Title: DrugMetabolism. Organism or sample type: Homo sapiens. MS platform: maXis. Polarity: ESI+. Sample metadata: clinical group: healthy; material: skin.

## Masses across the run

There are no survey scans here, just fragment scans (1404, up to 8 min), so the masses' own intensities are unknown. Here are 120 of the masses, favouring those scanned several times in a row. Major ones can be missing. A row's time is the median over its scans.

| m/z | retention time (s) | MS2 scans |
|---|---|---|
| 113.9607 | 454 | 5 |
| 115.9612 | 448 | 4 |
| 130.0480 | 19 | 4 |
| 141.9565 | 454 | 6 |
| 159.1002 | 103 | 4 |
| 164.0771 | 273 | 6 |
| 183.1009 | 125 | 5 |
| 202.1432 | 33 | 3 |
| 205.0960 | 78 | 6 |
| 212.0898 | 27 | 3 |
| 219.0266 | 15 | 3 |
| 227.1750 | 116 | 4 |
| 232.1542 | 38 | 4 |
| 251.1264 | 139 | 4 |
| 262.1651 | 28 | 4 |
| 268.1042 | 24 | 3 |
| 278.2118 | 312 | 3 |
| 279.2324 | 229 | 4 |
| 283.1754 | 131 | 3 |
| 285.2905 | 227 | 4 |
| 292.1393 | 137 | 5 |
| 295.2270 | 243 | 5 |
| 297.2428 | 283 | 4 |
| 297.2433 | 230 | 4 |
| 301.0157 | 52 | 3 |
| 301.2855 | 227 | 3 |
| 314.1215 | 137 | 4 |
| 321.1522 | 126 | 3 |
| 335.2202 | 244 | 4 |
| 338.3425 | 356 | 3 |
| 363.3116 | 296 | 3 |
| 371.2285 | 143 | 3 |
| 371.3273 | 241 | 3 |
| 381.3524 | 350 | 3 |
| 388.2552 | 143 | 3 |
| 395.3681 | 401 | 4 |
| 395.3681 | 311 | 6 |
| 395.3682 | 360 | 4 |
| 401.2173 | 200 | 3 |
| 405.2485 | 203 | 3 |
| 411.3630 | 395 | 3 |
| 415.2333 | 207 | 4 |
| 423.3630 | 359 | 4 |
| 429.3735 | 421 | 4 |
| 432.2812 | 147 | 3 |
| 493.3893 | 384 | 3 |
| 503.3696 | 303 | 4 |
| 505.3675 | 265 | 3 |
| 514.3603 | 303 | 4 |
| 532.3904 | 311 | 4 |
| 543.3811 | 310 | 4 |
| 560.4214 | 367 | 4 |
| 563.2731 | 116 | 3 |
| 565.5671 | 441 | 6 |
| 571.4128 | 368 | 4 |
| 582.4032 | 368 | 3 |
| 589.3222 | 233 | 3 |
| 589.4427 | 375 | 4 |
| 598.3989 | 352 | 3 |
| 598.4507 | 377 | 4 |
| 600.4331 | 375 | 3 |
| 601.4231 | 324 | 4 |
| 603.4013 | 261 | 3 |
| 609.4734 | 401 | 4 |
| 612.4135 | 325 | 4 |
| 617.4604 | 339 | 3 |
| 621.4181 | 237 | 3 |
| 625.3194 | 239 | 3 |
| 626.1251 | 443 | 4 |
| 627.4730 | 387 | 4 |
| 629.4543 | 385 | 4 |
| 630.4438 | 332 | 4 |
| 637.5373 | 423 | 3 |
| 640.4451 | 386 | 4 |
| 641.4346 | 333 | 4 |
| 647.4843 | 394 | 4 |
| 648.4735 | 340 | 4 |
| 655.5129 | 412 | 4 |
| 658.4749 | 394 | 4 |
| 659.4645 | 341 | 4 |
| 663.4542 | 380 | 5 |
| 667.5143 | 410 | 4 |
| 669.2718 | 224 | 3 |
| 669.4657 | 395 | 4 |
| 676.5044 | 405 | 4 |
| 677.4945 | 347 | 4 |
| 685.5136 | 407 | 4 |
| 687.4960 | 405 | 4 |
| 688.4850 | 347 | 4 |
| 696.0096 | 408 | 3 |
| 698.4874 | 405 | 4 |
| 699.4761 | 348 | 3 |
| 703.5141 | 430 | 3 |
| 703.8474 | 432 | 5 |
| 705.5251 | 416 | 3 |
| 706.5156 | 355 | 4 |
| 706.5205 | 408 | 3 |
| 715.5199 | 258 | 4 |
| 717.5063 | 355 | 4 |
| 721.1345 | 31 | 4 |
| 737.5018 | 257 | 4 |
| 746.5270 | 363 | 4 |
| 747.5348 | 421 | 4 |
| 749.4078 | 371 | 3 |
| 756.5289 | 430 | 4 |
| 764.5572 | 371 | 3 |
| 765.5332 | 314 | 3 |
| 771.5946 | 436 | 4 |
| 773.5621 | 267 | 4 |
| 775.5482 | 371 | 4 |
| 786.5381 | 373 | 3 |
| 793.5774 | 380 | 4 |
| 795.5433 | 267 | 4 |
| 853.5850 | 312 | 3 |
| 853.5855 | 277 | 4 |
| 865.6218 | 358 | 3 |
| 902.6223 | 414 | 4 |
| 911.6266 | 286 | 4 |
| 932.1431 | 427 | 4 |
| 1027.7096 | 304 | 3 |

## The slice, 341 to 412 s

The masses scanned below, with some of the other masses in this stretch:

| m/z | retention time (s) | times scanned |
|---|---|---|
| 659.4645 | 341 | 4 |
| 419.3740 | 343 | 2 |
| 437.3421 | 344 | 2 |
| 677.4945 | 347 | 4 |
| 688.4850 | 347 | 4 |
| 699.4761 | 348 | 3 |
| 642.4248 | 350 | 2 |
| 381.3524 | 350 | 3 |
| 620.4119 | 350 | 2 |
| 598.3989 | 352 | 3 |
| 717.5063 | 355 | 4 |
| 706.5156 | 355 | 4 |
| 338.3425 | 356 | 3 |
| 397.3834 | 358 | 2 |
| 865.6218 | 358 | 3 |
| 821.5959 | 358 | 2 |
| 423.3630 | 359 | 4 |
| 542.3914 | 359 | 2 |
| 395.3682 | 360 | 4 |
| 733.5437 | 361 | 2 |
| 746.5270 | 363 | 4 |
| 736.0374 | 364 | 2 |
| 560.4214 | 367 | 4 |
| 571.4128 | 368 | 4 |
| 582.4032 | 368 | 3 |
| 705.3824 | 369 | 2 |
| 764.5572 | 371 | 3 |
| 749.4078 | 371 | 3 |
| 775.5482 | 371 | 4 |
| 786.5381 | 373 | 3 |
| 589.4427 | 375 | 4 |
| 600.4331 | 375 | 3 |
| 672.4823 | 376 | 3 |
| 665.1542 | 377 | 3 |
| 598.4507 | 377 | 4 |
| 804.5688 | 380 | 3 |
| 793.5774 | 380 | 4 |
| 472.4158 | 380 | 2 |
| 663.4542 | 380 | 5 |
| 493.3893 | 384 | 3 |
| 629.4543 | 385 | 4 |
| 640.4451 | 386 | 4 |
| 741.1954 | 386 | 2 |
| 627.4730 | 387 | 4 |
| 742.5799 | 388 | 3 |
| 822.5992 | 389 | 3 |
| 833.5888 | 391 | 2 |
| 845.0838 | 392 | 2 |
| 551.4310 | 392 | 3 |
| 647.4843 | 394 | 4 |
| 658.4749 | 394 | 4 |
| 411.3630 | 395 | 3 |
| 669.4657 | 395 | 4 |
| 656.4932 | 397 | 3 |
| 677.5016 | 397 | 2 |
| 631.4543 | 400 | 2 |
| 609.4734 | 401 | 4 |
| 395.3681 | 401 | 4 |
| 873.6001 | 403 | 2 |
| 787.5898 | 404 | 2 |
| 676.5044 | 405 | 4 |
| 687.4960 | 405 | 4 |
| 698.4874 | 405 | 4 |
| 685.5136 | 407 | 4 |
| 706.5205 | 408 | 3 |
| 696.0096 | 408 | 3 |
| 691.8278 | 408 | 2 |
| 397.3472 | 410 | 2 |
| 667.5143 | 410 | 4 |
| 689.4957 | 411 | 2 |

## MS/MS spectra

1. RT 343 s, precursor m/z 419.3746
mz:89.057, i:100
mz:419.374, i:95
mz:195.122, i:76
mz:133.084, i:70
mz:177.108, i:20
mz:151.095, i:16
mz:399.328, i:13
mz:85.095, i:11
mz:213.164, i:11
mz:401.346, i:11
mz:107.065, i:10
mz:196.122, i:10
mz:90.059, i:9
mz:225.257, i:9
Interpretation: Best ion formula, uncertain: C24H51O5+. A better scan would help confirm this. Some main peaks are unassigned, so the spectrum may be mixed.

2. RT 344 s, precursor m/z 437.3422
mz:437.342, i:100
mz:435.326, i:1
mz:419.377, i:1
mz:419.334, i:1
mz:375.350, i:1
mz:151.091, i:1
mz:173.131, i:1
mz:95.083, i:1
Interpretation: Best ion formula, uncertain: C30H45O2+. A better scan would help confirm this.

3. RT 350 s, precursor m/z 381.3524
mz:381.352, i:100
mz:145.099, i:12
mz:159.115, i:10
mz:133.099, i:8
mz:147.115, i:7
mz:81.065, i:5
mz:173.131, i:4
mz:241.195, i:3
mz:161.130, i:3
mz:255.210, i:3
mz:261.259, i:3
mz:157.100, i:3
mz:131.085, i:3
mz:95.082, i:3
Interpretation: C28H45+; most likely C28H48O2 as [M+H-2H2O]+. No structure assigned.

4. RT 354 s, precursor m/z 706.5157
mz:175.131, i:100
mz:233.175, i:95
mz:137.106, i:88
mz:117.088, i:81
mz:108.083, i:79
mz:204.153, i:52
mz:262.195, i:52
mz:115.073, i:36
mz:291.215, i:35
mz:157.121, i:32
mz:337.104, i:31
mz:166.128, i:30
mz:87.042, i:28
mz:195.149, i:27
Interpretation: Best ion formula, uncertain: C41H73NO6P+. This ion alone may not settle the call.

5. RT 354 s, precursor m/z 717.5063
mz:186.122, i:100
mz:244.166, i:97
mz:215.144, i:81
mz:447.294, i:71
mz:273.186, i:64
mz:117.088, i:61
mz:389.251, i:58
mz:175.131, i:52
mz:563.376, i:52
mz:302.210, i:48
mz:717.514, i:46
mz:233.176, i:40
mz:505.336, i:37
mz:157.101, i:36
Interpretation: No confident match or formula.

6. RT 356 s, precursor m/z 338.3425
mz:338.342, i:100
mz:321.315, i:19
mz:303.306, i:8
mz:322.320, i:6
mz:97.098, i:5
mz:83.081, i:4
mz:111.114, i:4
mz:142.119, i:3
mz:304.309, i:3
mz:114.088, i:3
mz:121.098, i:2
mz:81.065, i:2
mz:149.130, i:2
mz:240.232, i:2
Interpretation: Composition C22H44NO+; not identified further. A better scan would help confirm this.

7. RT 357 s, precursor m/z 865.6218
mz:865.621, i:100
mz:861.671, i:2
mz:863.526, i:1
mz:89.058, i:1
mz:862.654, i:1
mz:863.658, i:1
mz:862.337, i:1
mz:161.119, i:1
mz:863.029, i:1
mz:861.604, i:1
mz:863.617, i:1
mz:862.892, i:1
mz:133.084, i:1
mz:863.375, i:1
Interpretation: Best ion formula, uncertain: C44H90NaO14+. This ion alone may not settle the call.

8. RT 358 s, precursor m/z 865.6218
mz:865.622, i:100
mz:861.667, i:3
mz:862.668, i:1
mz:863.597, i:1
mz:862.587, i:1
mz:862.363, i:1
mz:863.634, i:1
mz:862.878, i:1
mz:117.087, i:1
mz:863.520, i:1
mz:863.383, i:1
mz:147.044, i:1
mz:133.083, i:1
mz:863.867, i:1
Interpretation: Best ion formula, uncertain: C44H90NaO14+. This ion alone may not settle the call.

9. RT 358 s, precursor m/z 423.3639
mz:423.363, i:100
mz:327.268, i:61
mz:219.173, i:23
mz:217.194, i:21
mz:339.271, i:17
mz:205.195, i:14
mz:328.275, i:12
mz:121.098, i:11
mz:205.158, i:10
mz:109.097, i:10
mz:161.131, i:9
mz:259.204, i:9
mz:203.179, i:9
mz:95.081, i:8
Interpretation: C30H47O+; most likely C30H46O as [M+H]+. No structure assigned. Confidence 0.84.
Annotated peaks: 161.131 C12H17+ | 203.179 C15H23+ | 205.158 C14H21O+ | 205.195 C15H25+ | 217.194 C16H25+ | 219.173 C15H23O+ | 259.204 C18H27O+ | 327.268 C23H35O+ (C7H12 lost) | 339.271 C24H35O+ (C6H12 lost) | 423.363 C30H47O+ precursor

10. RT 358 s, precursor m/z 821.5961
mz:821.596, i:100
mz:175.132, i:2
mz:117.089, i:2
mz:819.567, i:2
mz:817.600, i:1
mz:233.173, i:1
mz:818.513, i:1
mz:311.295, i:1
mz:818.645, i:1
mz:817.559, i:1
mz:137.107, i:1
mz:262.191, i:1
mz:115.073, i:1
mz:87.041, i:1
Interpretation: Best ion formula, uncertain: C42H86NaO13+. This ion alone may not settle the call.

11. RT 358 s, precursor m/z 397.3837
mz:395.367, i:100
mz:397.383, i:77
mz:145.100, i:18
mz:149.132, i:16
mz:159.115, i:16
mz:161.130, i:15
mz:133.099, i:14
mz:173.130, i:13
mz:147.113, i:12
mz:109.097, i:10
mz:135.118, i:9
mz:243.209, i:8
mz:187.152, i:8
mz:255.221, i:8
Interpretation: Best ion formula, uncertain: C29H49+. A better scan would help confirm this.

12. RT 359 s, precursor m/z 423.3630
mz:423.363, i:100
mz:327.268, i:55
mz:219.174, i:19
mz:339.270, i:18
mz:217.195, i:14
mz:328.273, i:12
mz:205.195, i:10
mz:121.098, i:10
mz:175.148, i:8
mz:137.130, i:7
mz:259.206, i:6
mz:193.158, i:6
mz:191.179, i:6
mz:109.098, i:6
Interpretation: C30H47O+; most likely C30H46O as [M+H]+. No structure assigned. Confidence 0.85.
Annotated peaks: 175.148 C13H19+ | 191.179 C14H23+ | 193.158 C13H21O+ | 205.195 C15H25+ | 217.195 C16H25+ | 219.174 C15H23O+ | 259.206 C18H27O+ | 327.268 C23H35O+ (C7H12 lost) | 339.270 C24H35O+ (C6H12 lost) | 423.363 C30H47O+ precursor

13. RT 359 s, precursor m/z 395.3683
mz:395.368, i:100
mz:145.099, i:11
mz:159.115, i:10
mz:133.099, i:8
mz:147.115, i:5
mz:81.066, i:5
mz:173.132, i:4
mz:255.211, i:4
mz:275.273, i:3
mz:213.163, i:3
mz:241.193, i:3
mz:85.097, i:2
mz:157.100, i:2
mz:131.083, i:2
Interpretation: Best ion formula, uncertain: C29H47+.

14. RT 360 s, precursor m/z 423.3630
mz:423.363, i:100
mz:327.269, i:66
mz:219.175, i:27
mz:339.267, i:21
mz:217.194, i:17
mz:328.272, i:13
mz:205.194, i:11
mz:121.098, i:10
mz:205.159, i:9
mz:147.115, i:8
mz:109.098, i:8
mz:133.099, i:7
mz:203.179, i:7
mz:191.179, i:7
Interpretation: C30H47O+; most likely C30H46O as [M+H]+. No structure assigned. Confidence 0.85.
Annotated peaks: 133.099 C10H13+ | 147.115 C11H15+ | 191.179 C14H23+ | 203.179 C15H23+ | 205.159 C14H21O+ | 205.194 C15H25+ | 217.194 C16H25+ | 219.175 C15H23O+ | 327.269 C23H35O+ (C7H12 lost) | 339.267 C24H35O+ (C6H12 lost) | 423.363 C30H47O+ precursor

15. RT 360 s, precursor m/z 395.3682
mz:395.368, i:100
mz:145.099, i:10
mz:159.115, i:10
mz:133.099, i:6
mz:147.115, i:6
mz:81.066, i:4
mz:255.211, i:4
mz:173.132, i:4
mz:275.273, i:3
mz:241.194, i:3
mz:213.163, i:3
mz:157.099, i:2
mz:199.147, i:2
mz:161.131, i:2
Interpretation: Best ion formula, uncertain: C29H47+. Confidence 0.88. Class: Steroids and steroid derivatives.
Possible structures (probability): Ikshusterol, CCC(CCC(C)C1CCC2C3C(O)C=C4CC(O)CCC4(C)C3CCC12C)C(C)C as [M+H-2H2O]+ (0.19) | Stigmast-4-ene-3,6-diol, CCC(CCC(C)C1CCC2C3CC(O)C4=CC(O)CCC4(C)C3CCC12C)C(C)C as [M+H-2H2O]+ (0.04) | CCC(CCC(C)C1CCC2C3C=CC4=CC=CCC4(C)C3CCC12C)C(C)C as [M+H]+ (0.04) | something else (0.73)
Annotated peaks: 145.099 C11H13+ | 147.115 C11H15+ | 157.099 C12H13+ | 159.115 C12H15+ | 161.131 C12H17+ | 173.132 C13H17+ | 199.147 C15H19+ | 213.163 C16H21+ | 241.194 C18H25+ | 255.211 C19H27+ | 275.273 C20H35+ | 395.368 C29H47+ precursor

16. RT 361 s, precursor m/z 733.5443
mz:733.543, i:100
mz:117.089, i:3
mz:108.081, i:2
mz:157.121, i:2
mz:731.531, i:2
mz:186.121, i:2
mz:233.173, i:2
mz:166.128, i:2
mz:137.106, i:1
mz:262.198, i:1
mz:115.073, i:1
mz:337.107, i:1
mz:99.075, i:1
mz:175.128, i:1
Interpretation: Best ion formula, uncertain: C38H78NaO11+. This ion alone may not settle the call.

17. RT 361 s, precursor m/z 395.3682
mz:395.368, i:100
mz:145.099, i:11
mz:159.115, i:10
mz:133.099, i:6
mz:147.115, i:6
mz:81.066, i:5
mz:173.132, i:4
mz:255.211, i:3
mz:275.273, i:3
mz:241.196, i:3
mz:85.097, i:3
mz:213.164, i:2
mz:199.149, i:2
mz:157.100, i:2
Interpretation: Best ion formula, uncertain: C29H47+. Confidence 0.88. Class: Steroids and steroid derivatives.
Possible structures (probability): Ikshusterol, CCC(CCC(C)C1CCC2C3C(O)C=C4CC(O)CCC4(C)C3CCC12C)C(C)C as [M+H-2H2O]+ (0.19) | Stigmast-4-ene-3,6-diol, CCC(CCC(C)C1CCC2C3CC(O)C4=CC(O)CCC4(C)C3CCC12C)C(C)C as [M+H-2H2O]+ (0.04) | CCC(CCC(C)C1CCC2C3C=CC4=CC=CCC4(C)C3CCC12C)C(C)C as [M+H]+ (0.04) | something else (0.73)
Annotated peaks: 145.099 C11H13+ | 147.115 C11H15+ | 157.100 C12H13+ | 159.115 C12H15+ | 173.132 C13H17+ | 199.149 C15H19+ | 213.164 C16H21+ | 241.196 C18H25+ | 255.211 C19H27+ | 275.273 C20H35+ | 395.368 C29H47+ precursor

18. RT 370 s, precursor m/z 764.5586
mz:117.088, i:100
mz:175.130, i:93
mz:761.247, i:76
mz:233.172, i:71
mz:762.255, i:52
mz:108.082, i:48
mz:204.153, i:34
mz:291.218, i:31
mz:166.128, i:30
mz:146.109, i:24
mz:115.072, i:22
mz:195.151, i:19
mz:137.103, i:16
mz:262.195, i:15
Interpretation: Best ion formula, uncertain: C42H79NNaO9+. This ion alone may not settle the call. Some main peaks are unassigned, so the spectrum may be mixed.

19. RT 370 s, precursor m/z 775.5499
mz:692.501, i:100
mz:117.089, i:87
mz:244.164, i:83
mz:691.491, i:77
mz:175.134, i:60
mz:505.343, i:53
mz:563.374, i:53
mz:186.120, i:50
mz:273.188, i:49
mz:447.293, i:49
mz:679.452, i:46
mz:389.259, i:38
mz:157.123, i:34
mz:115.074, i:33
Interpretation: Low-mass fragments fit 157.123 C9H17O2+.

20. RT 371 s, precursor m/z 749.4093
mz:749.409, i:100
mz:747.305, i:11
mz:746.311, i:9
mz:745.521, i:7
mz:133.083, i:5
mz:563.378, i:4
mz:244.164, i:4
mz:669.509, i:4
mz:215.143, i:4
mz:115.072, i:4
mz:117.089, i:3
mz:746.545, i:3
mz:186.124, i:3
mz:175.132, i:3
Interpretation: Not annotated.

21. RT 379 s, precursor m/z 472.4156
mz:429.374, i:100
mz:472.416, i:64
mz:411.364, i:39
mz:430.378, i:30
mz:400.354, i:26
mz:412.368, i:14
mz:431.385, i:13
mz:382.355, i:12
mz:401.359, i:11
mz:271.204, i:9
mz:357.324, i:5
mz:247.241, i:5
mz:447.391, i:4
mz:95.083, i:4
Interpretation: Formula C31H53NO2 ([M+H]+), rings plus double bonds: 6. No structure assigned.
Annotated peaks: 247.241 C18H31+ | 271.204 C19H27O+ | 400.354 C27H46NO+ (C4H8O lost) | 411.364 C29H47O+ (C2H7NO lost) | 429.374 C29H49O2+ (C2H5N lost) | 431.385 C29H51O2+ (C2H3N lost) | 472.416 C31H54NO2+ precursor

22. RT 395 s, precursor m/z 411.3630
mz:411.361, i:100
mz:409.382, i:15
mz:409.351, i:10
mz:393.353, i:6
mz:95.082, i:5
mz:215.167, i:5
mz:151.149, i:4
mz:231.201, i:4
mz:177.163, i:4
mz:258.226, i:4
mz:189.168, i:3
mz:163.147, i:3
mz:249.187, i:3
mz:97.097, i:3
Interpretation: Precursor loses H2O to 393.353. Low-mass fragments fit 151.149 C11H19+.

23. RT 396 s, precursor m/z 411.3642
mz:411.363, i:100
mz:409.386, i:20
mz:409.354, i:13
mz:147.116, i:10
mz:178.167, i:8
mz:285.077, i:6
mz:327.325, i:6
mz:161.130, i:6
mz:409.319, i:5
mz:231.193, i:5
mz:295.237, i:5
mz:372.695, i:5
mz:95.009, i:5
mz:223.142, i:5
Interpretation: Best ion formula, uncertain: C29H47O+. A better scan would help confirm this.

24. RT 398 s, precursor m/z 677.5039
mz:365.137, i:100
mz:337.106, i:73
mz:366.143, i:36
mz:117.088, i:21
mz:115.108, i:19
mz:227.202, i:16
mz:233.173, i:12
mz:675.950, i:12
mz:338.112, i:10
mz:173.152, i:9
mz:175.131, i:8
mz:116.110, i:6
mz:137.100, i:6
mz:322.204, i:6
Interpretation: Best ion formula, uncertain: C37H70N2NaO7+. A better scan would help confirm this.

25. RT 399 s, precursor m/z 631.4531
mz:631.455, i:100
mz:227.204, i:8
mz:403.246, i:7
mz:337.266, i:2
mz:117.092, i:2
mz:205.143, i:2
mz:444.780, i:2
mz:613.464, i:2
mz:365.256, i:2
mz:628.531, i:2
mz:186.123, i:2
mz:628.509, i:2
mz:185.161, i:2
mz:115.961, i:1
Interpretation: Low-mass fragments fit 117.092 C6H13O2+.

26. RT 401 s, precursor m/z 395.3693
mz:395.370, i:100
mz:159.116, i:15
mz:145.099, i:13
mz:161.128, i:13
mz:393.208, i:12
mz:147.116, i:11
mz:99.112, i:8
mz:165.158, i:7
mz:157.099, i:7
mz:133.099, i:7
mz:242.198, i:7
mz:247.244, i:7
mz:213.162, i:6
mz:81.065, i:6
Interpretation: Best ion formula, uncertain: C29H47+. A better scan would help confirm this.

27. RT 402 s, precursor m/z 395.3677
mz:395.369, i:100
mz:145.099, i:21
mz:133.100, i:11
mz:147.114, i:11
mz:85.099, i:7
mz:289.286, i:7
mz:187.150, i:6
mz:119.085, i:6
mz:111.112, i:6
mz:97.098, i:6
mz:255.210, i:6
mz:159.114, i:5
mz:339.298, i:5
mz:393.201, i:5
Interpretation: Best ion formula, uncertain: C29H47+.

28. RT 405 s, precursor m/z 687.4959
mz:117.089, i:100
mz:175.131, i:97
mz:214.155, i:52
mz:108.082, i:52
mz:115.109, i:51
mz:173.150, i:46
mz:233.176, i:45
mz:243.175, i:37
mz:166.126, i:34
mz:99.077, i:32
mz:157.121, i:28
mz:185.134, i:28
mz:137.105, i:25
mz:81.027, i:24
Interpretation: Low-mass fragments fit 108.082 C7H10N+.

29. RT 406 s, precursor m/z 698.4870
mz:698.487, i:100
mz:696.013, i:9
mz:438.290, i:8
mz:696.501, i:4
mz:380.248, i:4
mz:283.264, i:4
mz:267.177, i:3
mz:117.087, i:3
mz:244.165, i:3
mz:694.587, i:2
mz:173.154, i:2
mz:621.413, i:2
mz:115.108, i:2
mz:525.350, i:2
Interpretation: Unassigned.

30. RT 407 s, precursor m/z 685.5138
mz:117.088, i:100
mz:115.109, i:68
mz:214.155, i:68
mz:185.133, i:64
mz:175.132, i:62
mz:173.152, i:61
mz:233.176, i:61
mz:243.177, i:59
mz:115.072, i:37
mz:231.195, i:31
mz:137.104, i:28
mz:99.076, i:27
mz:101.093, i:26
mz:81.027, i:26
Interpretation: Unassigned.

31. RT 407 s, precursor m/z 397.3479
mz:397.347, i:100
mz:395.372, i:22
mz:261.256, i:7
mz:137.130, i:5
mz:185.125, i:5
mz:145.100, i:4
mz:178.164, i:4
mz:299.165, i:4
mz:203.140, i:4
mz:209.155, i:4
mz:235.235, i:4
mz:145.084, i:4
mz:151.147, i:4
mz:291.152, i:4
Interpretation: Best ion formula, uncertain: C28H45O+. A better scan would help confirm this.

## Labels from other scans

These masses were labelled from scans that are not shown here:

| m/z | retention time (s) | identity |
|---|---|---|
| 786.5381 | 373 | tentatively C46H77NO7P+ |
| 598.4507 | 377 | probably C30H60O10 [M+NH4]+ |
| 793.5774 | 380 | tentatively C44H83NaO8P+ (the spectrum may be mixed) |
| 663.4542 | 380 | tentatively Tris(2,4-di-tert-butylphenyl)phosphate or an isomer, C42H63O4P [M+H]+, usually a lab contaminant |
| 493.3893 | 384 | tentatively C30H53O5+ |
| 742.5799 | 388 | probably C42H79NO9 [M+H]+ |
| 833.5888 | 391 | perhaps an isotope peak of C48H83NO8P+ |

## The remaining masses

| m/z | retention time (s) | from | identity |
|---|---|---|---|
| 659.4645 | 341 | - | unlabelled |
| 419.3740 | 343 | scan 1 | tentatively C24H51O5+ (the spectrum may be mixed) |
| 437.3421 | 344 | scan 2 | tentatively C30H45O2+ |
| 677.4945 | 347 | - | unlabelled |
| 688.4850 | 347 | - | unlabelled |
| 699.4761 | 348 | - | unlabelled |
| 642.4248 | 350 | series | likely a PEG-type polymer or detergent, in a series with steps of C2H4O |
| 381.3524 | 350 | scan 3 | probably C28H48O2 [M+H-2H2O]+ |
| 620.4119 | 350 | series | likely a PEG-type polymer or detergent, in a series with steps of C2H4O |
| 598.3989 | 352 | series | likely a PEG-type polymer or detergent, in a series with steps of C2H4O |
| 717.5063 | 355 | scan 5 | unlabelled |
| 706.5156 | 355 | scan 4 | tentatively C41H73NO6P+ |
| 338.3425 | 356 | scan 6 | probably C22H44NO+ |
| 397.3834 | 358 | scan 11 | tentatively C29H49+ |
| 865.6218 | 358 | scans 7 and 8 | tentatively C44H90NaO14+ |
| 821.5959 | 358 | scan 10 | tentatively C42H86NaO13+ |
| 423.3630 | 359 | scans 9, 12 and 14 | probably C30H46O [M+H]+ |
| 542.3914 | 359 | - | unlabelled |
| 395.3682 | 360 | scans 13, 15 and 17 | tentatively C29H47+ |
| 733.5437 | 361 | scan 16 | tentatively C38H78NaO11+ |
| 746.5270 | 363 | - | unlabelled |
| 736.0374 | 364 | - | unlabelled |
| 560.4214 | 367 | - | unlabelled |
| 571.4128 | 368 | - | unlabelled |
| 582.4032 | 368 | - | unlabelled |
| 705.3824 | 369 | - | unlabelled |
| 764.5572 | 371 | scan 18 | tentatively C42H79NNaO9+ (the spectrum may be mixed) |
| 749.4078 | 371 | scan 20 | unlabelled |
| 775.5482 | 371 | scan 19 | unlabelled |
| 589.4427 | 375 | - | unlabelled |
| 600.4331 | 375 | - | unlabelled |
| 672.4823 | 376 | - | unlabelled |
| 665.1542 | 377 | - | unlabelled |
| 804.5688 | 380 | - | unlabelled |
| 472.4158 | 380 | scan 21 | probably C31H53NO2 [M+H]+ |
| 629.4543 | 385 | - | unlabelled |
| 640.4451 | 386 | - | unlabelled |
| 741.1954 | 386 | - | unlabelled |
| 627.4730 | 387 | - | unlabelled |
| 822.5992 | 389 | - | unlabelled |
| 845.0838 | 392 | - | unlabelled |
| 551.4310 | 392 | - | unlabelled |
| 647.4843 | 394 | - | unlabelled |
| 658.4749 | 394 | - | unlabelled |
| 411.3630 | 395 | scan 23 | tentatively C29H47O+ |
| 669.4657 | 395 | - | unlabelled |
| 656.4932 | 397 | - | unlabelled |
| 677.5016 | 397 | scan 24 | tentatively C37H70N2NaO7+ |
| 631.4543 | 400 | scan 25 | unlabelled |
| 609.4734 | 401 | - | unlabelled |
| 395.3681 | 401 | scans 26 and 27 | tentatively C29H47+ |
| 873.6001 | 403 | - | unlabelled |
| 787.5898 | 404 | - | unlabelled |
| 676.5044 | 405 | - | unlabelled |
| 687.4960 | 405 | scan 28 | unlabelled |
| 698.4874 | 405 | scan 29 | unlabelled |
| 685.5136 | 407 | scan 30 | unlabelled |
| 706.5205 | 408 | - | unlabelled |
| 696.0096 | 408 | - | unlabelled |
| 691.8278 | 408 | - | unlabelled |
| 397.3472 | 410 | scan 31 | tentatively C28H45O+ |
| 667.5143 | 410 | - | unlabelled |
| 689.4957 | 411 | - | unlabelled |